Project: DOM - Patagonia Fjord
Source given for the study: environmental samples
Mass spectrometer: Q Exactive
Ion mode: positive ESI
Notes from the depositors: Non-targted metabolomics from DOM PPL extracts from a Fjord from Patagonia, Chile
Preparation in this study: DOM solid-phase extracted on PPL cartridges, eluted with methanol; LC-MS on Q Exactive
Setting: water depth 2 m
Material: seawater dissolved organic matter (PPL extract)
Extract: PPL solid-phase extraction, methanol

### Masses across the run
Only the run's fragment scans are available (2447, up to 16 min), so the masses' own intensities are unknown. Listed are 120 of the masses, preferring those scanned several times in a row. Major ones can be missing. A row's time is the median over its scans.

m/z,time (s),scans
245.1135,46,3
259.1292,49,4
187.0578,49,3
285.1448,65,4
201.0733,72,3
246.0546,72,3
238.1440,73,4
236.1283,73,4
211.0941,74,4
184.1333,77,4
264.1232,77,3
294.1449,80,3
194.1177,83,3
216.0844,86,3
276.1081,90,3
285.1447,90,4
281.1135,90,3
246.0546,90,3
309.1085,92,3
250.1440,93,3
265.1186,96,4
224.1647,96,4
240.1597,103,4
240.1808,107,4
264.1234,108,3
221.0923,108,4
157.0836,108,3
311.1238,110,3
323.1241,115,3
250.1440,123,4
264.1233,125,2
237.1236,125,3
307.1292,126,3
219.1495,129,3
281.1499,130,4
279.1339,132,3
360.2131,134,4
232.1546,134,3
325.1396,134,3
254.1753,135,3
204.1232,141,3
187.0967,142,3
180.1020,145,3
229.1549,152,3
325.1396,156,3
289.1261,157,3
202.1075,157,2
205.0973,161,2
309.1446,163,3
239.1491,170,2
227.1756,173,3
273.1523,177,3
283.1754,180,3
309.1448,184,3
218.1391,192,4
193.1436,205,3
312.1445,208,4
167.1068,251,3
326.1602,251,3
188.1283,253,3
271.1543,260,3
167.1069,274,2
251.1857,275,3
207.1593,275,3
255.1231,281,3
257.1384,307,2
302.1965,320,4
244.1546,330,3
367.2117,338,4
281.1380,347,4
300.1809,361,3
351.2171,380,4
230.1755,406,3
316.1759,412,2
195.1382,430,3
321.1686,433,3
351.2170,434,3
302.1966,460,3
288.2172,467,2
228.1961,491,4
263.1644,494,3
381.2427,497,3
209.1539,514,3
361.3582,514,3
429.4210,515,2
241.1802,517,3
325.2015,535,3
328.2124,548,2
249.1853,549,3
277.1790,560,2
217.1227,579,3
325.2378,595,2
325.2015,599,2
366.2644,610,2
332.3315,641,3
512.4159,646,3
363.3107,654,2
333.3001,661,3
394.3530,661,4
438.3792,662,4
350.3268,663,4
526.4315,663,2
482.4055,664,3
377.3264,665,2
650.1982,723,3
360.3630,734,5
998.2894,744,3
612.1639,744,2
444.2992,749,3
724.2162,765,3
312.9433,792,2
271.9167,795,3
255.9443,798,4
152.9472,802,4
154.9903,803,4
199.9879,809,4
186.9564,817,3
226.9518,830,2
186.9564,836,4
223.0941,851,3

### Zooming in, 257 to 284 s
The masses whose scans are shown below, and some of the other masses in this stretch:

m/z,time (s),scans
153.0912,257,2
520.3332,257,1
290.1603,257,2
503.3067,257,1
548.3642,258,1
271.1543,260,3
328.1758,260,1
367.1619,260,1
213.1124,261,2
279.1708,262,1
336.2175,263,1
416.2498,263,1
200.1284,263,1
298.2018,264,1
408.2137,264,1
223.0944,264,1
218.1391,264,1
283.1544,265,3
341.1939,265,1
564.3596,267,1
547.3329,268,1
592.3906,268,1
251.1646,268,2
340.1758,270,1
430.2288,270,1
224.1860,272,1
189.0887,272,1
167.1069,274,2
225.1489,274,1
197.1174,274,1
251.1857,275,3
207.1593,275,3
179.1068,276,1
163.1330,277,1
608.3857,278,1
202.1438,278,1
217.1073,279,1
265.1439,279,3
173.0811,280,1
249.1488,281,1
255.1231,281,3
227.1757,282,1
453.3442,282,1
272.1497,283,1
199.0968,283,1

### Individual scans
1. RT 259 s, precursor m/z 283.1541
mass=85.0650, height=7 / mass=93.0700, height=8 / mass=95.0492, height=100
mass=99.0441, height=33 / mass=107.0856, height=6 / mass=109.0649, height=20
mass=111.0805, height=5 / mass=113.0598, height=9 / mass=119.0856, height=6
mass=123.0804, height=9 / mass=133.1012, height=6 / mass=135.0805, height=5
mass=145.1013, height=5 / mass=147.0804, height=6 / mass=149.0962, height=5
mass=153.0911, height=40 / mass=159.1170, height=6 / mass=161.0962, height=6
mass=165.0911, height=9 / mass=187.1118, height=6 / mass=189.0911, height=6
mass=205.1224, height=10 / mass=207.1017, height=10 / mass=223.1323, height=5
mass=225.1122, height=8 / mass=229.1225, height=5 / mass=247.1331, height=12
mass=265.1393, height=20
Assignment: C15H23O5+; most likely C15H22O5 as [M+H]+. No structure assigned.
Structure candidates for C15H22O5 [M+H]+, most likely first:
- 0.29 artemisinin, CC1CCC2C(C)C(=O)OC3OC4(C)CCC1C32OO4
- 0.07 CCC1C(=O)OC2OC3(C)CCC4CCCC1C42OO3
- 0.06 CC1COC2OC3(C)CCC4C(C)C(=O)CC1C24OO3
- 0.06 CC1CCC2CC(=O)OC3(C)OC4(C)CCC1C23OO4
- 0.05 CC12CC3OC4CCC(=O)OC4CC3OC1CCCO2
- 0.47 not listed
Peak formulas, by exact mass:
- m/z 85.0650 C5H9O+
- m/z 93.0700 C7H9+
- m/z 95.0492 C6H7O+
- m/z 99.0441 C5H7O2+
- m/z 107.0856 C8H11+
- m/z 109.0649 C7H9O+
- m/z 111.0805 C7H11O+
- m/z 113.0598 C6H9O2+
- m/z 119.0856 C9H11+
- m/z 135.0805 C9H11O+
- m/z 145.1013 C11H13+
- m/z 147.0804 C10H11O+
- m/z 149.0962 C10H13O+
- m/z 153.0911 C9H13O2+
- m/z 159.1170 C12H15+
- m/z 161.0962 C11H13O+
- m/z 165.0911 C10H13O2+
- m/z 187.1118 C13H15O+
- m/z 189.0911 C12H13O2+
- m/z 205.1224 C13H17O2+
- m/z 207.1017 C12H15O3+
- m/z 223.1323 C13H19O3+
- m/z 225.1122 C12H17O4+
- m/z 229.1225 C15H17O2+
- m/z 247.1331 C15H19O3+

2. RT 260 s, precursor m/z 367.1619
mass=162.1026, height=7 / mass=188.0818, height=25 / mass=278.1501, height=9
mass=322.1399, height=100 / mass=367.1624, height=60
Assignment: Ion formula probably C16H23N4O6+.
Peak formulas, by exact mass:
- m/z 162.1026 C9H12N3+
- m/z 188.0818 C10H10N3O+
- m/z 278.1501 C14H20N3O3+
- m/z 322.1399 C15H20N3O5+
- m/z 367.1624 C16H23N4O6+ precursor

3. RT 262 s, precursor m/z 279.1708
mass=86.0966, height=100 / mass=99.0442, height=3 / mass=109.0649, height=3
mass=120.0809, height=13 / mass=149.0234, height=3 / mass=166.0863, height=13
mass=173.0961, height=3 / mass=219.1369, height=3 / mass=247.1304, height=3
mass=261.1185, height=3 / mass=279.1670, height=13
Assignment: [M+H]+ of C15H22N2O3; a weak lead is H-Leu-Phe-OH, CC(C)CC(N)C(=O)NC(Cc1ccccc1)C(=O)O or something close to it. Class: Carboxylic acids and derivatives.
Structure candidates for C15H22N2O3 [M+H]+, most likely first:
- 0.26 H-Leu-Phe-OH, CC(C)CC(N)C(=O)NC(Cc1ccccc1)C(=O)O
- 0.07 H-Ile-Phe, CCC(C)C(N)C(=O)NC(Cc1ccccc1)C(=O)O
- 0.67 not listed
Peak formulas, by exact mass:
- m/z 86.0966 C5H12N+
- m/z 120.0809 C8H10N+
- m/z 166.0863 C9H12NO2+

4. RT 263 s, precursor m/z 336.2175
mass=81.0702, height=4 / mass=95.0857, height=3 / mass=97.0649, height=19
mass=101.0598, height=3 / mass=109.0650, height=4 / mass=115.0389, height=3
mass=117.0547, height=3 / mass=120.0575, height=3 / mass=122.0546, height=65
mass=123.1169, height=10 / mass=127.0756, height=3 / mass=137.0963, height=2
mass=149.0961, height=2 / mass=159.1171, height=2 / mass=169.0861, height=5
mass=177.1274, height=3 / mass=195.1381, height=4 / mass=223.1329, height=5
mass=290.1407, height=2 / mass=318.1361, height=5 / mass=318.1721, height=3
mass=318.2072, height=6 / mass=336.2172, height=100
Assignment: Low-mass fragments fit 169.0861 C9H13O3+, 123.1169 C9H15+, 109.0650 C7H9O+, 97.0649 C6H9O+, 81.0702 C6H9+. No formula scored well. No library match.

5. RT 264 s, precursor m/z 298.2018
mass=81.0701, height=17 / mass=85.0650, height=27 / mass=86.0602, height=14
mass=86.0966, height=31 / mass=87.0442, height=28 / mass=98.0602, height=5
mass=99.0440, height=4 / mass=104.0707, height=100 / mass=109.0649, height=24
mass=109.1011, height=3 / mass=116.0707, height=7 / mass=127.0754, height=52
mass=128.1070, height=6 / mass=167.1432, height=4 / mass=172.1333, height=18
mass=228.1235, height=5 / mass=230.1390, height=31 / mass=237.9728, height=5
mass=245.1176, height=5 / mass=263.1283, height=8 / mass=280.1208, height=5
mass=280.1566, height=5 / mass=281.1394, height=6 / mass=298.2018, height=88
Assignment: The ion is C16H28NO4+.
Peak formulas, by exact mass:
- m/z 81.0701 C6H9+
- m/z 85.0650 C5H9O+
- m/z 86.0602 C4H8NO+
- m/z 86.0966 C5H12N+
- m/z 87.0442 C4H7O2+
- m/z 98.0602 C5H8NO+
- m/z 104.0707 C4H10NO2+
- m/z 109.0649 C7H9O+
- m/z 116.0707 C5H10NO2+
- m/z 127.0754 C7H11O2+
- m/z 128.1070 C7H14NO+
- m/z 167.1432 C11H19O+
- m/z 172.1333 C9H18NO2+
- m/z 228.1235 C11H18NO4+
- m/z 230.1390 C11H20NO4+
- m/z 298.2018 C16H28NO4+ precursor

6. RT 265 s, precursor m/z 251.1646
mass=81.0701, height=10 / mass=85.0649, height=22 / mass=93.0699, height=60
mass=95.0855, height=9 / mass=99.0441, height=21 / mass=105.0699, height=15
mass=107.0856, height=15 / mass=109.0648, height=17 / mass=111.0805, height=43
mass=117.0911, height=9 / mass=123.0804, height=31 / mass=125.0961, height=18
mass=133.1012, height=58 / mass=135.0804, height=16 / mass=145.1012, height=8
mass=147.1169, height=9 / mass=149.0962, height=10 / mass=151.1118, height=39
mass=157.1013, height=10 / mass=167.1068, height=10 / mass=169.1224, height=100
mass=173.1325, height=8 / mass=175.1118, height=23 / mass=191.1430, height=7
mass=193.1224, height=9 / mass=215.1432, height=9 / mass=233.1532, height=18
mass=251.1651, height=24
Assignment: The ion is C15H23O3+.
Peak formulas, by exact mass:
- m/z 81.0701 C6H9+
- m/z 85.0649 C5H9O+
- m/z 93.0699 C7H9+
- m/z 95.0855 C7H11+
- m/z 99.0441 C5H7O2+
- m/z 105.0699 C8H9+
- m/z 107.0856 C8H11+
- m/z 109.0648 C7H9O+
- m/z 111.0805 C7H11O+
- m/z 117.0911 C6H13O2+
- m/z 125.0961 C8H13O+
- m/z 135.0804 C9H11O+
- m/z 145.1012 C11H13+
- m/z 147.1169 C11H15+
- m/z 149.0962 C10H13O+
- m/z 151.1118 C10H15O+
- m/z 157.1013 C12H13+
- m/z 167.1068 C10H15O2+
- m/z 169.1224 C10H17O2+
- m/z 173.1325 C13H17+
- m/z 175.1118 C12H15O+
- m/z 191.1430 C13H19O+
- m/z 193.1224 C12H17O2+
- m/z 215.1432 C15H19O+
- m/z 233.1532 C15H21O2+
- m/z 251.1651 C15H23O3+ precursor

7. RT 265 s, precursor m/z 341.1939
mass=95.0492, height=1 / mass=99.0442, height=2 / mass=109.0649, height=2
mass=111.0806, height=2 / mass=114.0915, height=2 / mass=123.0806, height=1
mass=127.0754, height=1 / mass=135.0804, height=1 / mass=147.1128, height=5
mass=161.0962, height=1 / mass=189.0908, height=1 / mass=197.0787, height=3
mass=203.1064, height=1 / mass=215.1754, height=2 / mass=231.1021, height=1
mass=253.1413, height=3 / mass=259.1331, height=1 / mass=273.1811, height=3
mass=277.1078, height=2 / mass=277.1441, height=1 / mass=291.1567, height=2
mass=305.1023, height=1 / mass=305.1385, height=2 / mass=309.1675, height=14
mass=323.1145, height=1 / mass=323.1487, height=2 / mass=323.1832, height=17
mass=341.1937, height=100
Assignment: C16H30NaO6+; most likely C16H30O6 as [M+Na]+. No structure assigned.
Peak formulas, by exact mass:
- m/z 95.0492 C6H7O+
- m/z 99.0442 C5H7O2+
- m/z 109.0649 C7H9O+
- m/z 111.0806 C7H11O+
- m/z 127.0754 C7H11O2+
- m/z 135.0804 C9H11O+
- m/z 161.0962 C11H13O+
- m/z 197.0787 C8H14NaO4+
- m/z 203.1064 C13H15O2+
- m/z 253.1413 C12H22NaO4+
- m/z 309.1675 C15H26NaO5+
- m/z 323.1832 C16H28NaO5+
- m/z 341.1937 C16H30NaO6+ precursor

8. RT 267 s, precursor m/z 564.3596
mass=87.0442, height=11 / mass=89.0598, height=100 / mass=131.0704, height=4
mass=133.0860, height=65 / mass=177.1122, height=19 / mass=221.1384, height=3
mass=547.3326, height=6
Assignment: Level 2: dodecaethylene glycol | C24H50O13 | [M+NH4]+ | OCCOCCOCCOCCOCCOCCOCCOCCOCCOCCOCCOCCO A positional isomer or stereoisomer could give the same spectrum.
Peak formulas, by exact mass:
- m/z 87.0442 C4H7O2+
- m/z 89.0598 C4H9O2+ from *CCOCCO
- m/z 131.0704 C6H11O3+
- m/z 177.1122 C8H17O4+ from *CCOCCOCCOCCO
- m/z 221.1384 C10H21O5+ from *CCOCCOCCOCCOCCO
- m/z 547.3326 C24H51O13+

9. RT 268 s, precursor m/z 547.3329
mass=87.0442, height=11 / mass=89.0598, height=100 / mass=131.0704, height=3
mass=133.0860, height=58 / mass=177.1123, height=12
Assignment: Elutes with scan 8, and together they fit one molecule, C24H50O13, as [M+NH4]+ there and [M+H]+ here. [M+H]+ of C24H50O13, probably dodecaethylene glycol, OCCOCCOCCOCCOCCOCCOCCOCCOCCOCCOCCOCCO.
Structure candidates for C24H50O13 [M+H]+, most likely first:
- 0.84 dodecaethylene glycol, OCCOCCOCCOCCOCCOCCOCCOCCOCCOCCOCCOCCO
- 0.16 not listed
Peak formulas, by exact mass:
- m/z 87.0442 C4H7O2+
- m/z 89.0598 C4H9O2+ from *CCOCCO
- m/z 177.1123 C8H17O4+ from *CCOCCOCCOCCO

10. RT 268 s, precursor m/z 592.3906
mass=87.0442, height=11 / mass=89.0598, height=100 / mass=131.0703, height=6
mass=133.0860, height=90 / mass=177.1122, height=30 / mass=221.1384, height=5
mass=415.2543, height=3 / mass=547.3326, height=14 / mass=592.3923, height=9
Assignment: [M+NH4]+ of C26H54O13; a weak lead is OCCOCCOCCOCCOCCOCCCCOCCOCCOCCOCCOCCOCCO or something close to it.
Peak formulas, by exact mass:
- m/z 87.0442 C4H7O2+
- m/z 89.0598 C4H9O2+
- m/z 131.0703 C6H11O3+
- m/z 177.1122 C8H17O4+
- m/z 221.1384 C10H21O5+
- m/z 547.3326 C24H51O13+
- m/z 592.3923 C26H58NO13+ precursor

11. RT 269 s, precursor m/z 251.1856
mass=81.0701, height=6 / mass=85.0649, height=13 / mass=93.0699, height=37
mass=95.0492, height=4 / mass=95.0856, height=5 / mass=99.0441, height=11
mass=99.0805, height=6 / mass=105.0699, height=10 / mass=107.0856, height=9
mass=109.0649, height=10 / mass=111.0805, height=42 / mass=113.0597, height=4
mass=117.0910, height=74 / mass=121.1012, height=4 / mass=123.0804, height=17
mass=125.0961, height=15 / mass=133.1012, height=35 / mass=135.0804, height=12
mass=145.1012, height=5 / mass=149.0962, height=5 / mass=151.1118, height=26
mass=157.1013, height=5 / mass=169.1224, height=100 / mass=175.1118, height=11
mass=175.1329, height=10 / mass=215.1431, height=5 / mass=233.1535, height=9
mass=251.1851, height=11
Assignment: C12H27O5+; most likely C12H26O5 as [M+H]+. No structure assigned.
Peak formulas, by exact mass:
- m/z 81.0701 C6H9+
- m/z 85.0649 C5H9O+
- m/z 93.0699 C7H9+
- m/z 95.0492 C6H7O+
- m/z 95.0856 C7H11+
- m/z 99.0441 C5H7O2+
- m/z 99.0805 C6H11O+
- m/z 105.0699 C8H9+
- m/z 107.0856 C8H11+
- m/z 109.0649 C7H9O+
- m/z 111.0805 C7H11O+
- m/z 113.0597 C6H9O2+
- m/z 117.0910 C6H13O2+
- m/z 125.0961 C8H13O+
- m/z 135.0804 C9H11O+
- m/z 149.0962 C10H13O+
- m/z 151.1118 C10H15O+
- m/z 169.1224 C10H17O2+
- m/z 175.1329 C9H19O3+
- m/z 251.1851 C12H27O5+ precursor

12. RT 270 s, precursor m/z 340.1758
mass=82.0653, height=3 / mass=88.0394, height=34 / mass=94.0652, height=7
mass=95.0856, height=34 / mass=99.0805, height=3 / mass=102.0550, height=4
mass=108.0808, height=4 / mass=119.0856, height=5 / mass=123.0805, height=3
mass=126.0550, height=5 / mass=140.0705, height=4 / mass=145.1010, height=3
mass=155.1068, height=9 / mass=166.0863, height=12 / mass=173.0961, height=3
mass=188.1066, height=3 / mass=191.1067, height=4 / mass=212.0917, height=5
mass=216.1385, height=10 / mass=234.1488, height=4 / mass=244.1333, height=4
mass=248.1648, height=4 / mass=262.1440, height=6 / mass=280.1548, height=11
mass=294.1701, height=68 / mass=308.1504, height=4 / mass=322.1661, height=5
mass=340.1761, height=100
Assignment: C17H26NO6+; most likely C17H25NO6 as [M+H]+. No structure assigned.
Peak formulas, by exact mass:
- m/z 88.0394 C3H6NO2+
- m/z 94.0652 C6H8N+
- m/z 95.0856 C7H11+
- m/z 102.0550 C4H8NO2+
- m/z 108.0808 C7H10N+
- m/z 119.0856 C9H11+
- m/z 126.0550 C6H8NO2+
- m/z 140.0705 C7H10NO2+
- m/z 155.1068 C9H15O2+
- m/z 166.0863 C9H12NO2+
- m/z 188.1066 C12H14NO+
- m/z 191.1067 C12H15O2+
- m/z 212.0917 C10H14NO4+
- m/z 216.1385 C14H18NO+
- m/z 234.1488 C14H20NO2+
- m/z 244.1333 C15H18NO2+
- m/z 248.1648 C15H22NO2+
- m/z 262.1440 C15H20NO3+
- m/z 280.1548 C15H22NO4+
- m/z 294.1701 C16H24NO4+
- m/z 340.1761 C17H26NO6+ precursor

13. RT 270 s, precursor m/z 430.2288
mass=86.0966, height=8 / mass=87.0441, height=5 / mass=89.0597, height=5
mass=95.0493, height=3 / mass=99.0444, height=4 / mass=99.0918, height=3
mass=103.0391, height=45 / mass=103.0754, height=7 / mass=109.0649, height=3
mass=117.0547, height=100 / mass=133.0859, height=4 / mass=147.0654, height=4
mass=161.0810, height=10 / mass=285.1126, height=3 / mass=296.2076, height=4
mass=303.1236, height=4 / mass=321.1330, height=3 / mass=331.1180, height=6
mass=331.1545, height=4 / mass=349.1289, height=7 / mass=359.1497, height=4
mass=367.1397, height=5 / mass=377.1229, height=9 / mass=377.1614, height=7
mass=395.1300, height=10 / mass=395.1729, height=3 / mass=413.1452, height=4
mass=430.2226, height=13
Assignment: C17H36NO11+; most likely C17H32O11 as [M+NH4]+. No structure assigned.
Structure candidates for C17H32O11 [M+NH4]+, most likely first:
- 0.44 COC(=O)COCCOCCOCCOCCOCCOCCOCC(=O)O
- 0.56 not listed
Peak formulas, by exact mass:
- m/z 87.0441 C4H7O2+
- m/z 89.0597 C4H9O2+
- m/z 103.0391 C4H7O3+
- m/z 103.0754 C5H11O2+
- m/z 117.0547 C5H9O3+
- m/z 147.0654 C6H11O4+
- m/z 161.0810 C7H13O4+

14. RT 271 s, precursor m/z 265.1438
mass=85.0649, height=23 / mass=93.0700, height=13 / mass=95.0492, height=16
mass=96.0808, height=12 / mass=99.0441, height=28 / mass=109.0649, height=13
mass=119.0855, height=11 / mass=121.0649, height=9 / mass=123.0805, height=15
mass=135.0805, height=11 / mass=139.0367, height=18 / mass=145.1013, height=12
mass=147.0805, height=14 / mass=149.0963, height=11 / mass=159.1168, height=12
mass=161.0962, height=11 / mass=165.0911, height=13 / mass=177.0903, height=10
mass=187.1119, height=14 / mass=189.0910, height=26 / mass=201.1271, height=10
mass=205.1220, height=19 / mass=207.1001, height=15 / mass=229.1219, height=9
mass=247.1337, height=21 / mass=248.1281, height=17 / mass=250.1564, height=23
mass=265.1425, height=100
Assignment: The ion is C15H21O4+.
Peak formulas, by exact mass:
- m/z 85.0649 C5H9O+
- m/z 93.0700 C7H9+
- m/z 95.0492 C6H7O+
- m/z 99.0441 C5H7O2+
- m/z 109.0649 C7H9O+
- m/z 119.0855 C9H11+
- m/z 121.0649 C8H9O+
- m/z 135.0805 C9H11O+
- m/z 145.1013 C11H13+
- m/z 147.0805 C10H11O+
- m/z 149.0963 C10H13O+
- m/z 159.1168 C12H15+
- m/z 161.0962 C11H13O+
- m/z 165.0911 C10H13O2+
- m/z 177.0903 C11H13O2+
- m/z 187.1119 C13H15O+
- m/z 189.0910 C12H13O2+
- m/z 201.1271 C14H17O+
- m/z 205.1220 C13H17O2+
- m/z 229.1219 C15H17O2+
- m/z 247.1337 C15H19O3+
- m/z 265.1425 C15H21O4+ precursor

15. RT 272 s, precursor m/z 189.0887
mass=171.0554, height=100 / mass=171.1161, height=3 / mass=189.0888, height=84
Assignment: The ion is C10H14NaO2+. This ion alone may not settle the call. Some main peaks are unassigned, so the spectrum may be mixed.

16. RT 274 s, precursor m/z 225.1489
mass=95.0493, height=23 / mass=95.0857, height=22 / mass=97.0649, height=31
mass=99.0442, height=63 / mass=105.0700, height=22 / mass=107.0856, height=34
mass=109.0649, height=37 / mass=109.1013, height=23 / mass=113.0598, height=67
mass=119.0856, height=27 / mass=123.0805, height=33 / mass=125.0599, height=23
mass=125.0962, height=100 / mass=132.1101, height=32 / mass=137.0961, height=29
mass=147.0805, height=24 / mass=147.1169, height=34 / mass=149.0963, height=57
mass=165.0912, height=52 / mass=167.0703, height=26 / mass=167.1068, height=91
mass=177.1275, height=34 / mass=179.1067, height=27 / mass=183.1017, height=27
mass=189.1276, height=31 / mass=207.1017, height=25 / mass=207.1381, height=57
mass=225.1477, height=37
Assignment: The ion is C13H21O3+.
Peak formulas, by exact mass:
- m/z 95.0493 C6H7O+
- m/z 95.0857 C7H11+
- m/z 97.0649 C6H9O+
- m/z 99.0442 C5H7O2+
- m/z 105.0700 C8H9+
- m/z 107.0856 C8H11+
- m/z 109.0649 C7H9O+
- m/z 109.1013 C8H13+
- m/z 113.0598 C6H9O2+
- m/z 119.0856 C9H11+
- m/z 125.0599 C7H9O2+
- m/z 125.0962 C8H13O+
- m/z 137.0961 C9H13O+
- m/z 147.0805 C10H11O+
- m/z 147.1169 C11H15+
- m/z 149.0963 C10H13O+
- m/z 165.0912 C10H13O2+
- m/z 167.0703 C9H11O3+
- m/z 167.1068 C10H15O2+
- m/z 177.1275 C12H17O+
- m/z 179.1067 C11H15O2+
- m/z 183.1017 C10H15O3+
- m/z 189.1276 C13H17O+
- m/z 207.1381 C13H19O2+
- m/z 225.1477 C13H21O3+ precursor

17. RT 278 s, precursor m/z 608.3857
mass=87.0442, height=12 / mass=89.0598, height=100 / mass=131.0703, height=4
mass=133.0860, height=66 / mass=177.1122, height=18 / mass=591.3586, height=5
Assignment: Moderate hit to HO-PEG13-OH, OCCOCCOCCOCCOCCOCCOCCOCCOCCOCCOCCOCCOCCO; C26H54O14 as [M+NH4]+. The formula is firmer than the structure.
Peak formulas, by exact mass:
- m/z 87.0442 C4H7O2+
- m/z 89.0598 C4H9O2+
- m/z 177.1122 C8H17O4+

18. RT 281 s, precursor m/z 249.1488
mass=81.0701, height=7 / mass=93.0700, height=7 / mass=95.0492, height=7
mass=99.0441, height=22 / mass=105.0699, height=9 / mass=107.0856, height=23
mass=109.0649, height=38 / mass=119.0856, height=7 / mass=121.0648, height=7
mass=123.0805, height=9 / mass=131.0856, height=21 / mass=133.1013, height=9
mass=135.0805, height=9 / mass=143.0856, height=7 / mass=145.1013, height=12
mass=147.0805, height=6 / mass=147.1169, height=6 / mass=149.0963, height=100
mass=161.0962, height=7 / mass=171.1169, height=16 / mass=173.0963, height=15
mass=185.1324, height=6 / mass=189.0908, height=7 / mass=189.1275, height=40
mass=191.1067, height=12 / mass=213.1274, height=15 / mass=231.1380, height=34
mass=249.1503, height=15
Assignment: The ion is C15H21O3+.
Peak formulas, by exact mass:
- m/z 81.0701 C6H9+
- m/z 93.0700 C7H9+
- m/z 95.0492 C6H7O+
- m/z 99.0441 C5H7O2+
- m/z 105.0699 C8H9+
- m/z 107.0856 C8H11+
- m/z 109.0649 C7H9O+
- m/z 119.0856 C9H11+
- m/z 121.0648 C8H9O+
- m/z 131.0856 C10H11+
- m/z 135.0805 C9H11O+
- m/z 143.0856 C11H11+
- m/z 145.1013 C11H13+
- m/z 147.0805 C10H11O+
- m/z 147.1169 C11H15+
- m/z 149.0963 C10H13O+
- m/z 161.0962 C11H13O+
- m/z 171.1169 C13H15+
- m/z 173.0963 C12H13O+
- m/z 185.1324 C14H17+
- m/z 189.0908 C12H13O2+
- m/z 189.1275 C13H17O+
- m/z 191.1067 C12H15O2+
- m/z 213.1274 C15H17O+
- m/z 231.1380 C15H19O2+
- m/z 249.1503 C15H21O3+ precursor

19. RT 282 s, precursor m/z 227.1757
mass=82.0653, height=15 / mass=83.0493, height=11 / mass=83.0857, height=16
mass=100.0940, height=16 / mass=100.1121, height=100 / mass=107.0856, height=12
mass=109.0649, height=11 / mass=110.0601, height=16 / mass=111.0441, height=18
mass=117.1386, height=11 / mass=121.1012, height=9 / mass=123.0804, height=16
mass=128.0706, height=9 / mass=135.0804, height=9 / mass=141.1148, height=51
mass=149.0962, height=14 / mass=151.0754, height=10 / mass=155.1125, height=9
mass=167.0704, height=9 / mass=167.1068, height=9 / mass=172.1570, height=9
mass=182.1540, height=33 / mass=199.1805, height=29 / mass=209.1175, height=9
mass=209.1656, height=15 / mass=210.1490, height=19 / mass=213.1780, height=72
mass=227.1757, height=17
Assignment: [M+H]+ of C12H22N2O2; best candidate, uncertain: 1,8-diazacyclotetradecane-2,7-dione, O=C1CCCCC(=O)NCCCCCCN1.
Structure candidates for C12H22N2O2 [M+H]+, most likely first:
- 0.53 1,8-diazacyclotetradecane-2,7-dione, O=C1CCCCC(=O)NCCCCCCN1
- 0.47 not listed
Peak formulas, by exact mass:
- m/z 82.0653 C5H8N+
- m/z 83.0493 C5H7O+
- m/z 83.0857 C6H11+
- m/z 100.1121 C6H14N+
- m/z 107.0856 C8H11+
- m/z 109.0649 C7H9O+
- m/z 110.0601 C6H8NO+
- m/z 111.0441 C6H7O2+
- m/z 117.1386 C6H17N2+
- m/z 128.0706 C6H10NO2+
- m/z 135.0804 C9H11O+
- m/z 149.0962 C10H13O+
- m/z 167.1068 C10H15O2+
- m/z 182.1540 C11H20NO+
- m/z 199.1805 C11H23N2O+
- m/z 209.1656 C12H21N2O+
- m/z 210.1490 C12H20NO2+
- m/z 227.1757 C12H23N2O2+ precursor

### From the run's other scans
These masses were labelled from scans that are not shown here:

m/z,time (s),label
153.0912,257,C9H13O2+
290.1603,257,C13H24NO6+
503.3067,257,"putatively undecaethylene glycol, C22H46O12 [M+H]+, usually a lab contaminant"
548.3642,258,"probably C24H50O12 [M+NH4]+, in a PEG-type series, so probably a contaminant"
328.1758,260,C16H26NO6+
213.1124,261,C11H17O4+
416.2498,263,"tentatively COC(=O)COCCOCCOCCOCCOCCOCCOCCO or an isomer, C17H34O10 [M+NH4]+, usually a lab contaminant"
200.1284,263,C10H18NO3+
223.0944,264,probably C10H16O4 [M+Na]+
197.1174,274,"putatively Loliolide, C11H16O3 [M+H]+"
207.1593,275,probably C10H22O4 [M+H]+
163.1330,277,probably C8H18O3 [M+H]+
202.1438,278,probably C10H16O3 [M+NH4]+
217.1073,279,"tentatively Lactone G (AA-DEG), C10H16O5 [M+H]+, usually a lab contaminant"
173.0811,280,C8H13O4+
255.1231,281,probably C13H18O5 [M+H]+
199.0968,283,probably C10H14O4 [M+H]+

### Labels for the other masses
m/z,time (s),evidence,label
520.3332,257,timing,"probably [M+NH4]+ of the molecule that gives 503.3067 (putatively undecaethylene glycol), usually a lab contaminant"
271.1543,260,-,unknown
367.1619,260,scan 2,tentatively C16H23N4O6+
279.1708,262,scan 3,"tentatively H-Leu-Phe-OH or an isomer, C15H22N2O3 [M+H]+"
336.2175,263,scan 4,unknown
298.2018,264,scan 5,C16H28NO4+
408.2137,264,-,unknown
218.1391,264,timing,probably [M+NH4]+ of the molecule that gives 223.0944 (C10H16O4)
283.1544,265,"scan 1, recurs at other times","probably C15H22O5 [M+H]+ (perhaps background, or a peak's tail)"
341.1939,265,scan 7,probably C16H30O6 [M+Na]+
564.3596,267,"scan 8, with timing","probably [M+NH4]+ of the molecule that gives 547.3329 (likely dodecaethylene glycol), usually a lab contaminant"
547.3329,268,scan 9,"likely dodecaethylene glycol, C24H50O13 [M+H]+, usually a lab contaminant"
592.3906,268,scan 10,"tentatively OCCOCCOCCOCCOCCOCCCCOCCOCCOCCOCCOCCOCCO or an isomer, C26H54O13 [M+NH4]+, usually a lab contaminant"
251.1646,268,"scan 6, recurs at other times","C15H23O3+ (perhaps background, or a peak's tail)"
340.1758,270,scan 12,probably C17H25NO6 [M+H]+
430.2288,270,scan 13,probably C17H32O11 [M+NH4]+
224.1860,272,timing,probably [M+NH4]+ of the molecule that gives 207.1593 (C10H22O4)
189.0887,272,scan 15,probably C10H14NaO2+ (the spectrum may be mixed)
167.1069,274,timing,probably [M+H-H2O]+ of the molecule that gives 202.1438 (C10H16O3)
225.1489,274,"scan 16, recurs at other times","C13H21O3+ (perhaps background, or a peak's tail)"
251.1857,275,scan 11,probably C12H26O5 [M+H]+
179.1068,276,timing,probably [M+H-H2O]+ of the molecule that gives 197.1174 (putatively Loliolide)
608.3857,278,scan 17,"tentatively HO-PEG13-OH or an isomer, C26H54O14 [M+NH4]+, usually a lab contaminant"
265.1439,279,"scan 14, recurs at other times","C15H21O4+ (perhaps background, or a peak's tail)"
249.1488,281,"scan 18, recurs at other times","C15H21O3+ (perhaps background, or a peak's tail)"
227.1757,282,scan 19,"tentatively 1,8-diazacyclotetradecane-2,7-dione, C12H22N2O2 [M+H]+, usually a lab contaminant"
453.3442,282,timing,"probably [2M+H]+ of the molecule that gives 227.1757 (tentatively 1,8-diazacyclotetradecane-2,7-dione), usually a lab contaminant"
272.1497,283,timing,probably [M+NH4]+ of the molecule that gives 255.1231 (C13H18O5)

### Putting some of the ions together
- At 257 s, 2 masses probably come from one molecule, putatively undecaethylene glycol (C22H46O12), usually a lab contaminant: 503.3067 [M+H]+ and 520.3332 [M+NH4]+.
- At 264 s, 2 masses probably come from one molecule, C10H16O4: 223.0944 [M+Na]+ and 218.1391 [M+NH4]+.
- At 268 s, 2 masses probably come from one molecule, likely dodecaethylene glycol (C24H50O13), usually a lab contaminant: 547.3329 [M+H]+ and 564.3596 [M+NH4]+.
- At 274 s, 2 masses probably come from one molecule, putatively Loliolide (C11H16O3): 197.1174 [M+H]+ and 179.1068 [M+H-H2O]+.
- At 275 s, 2 masses probably come from one molecule, C10H22O4: 207.1593 [M+H]+ and 224.1860 [M+NH4]+.
- At 278 s, 2 masses probably come from one molecule, C10H16O3: 202.1438 [M+NH4]+ and 167.1069 [M+H-H2O]+.
- At 281 s, 2 masses probably come from one molecule, C13H18O5: 255.1231 [M+H]+ and 272.1497 [M+NH4]+.
- At 282 s, 2 masses probably come from one molecule, tentatively 1,8-diazacyclotetradecane-2,7-dione (C12H22N2O2), usually a lab contaminant: 227.1757 [M+H]+ and 453.3442 [2M+H]+.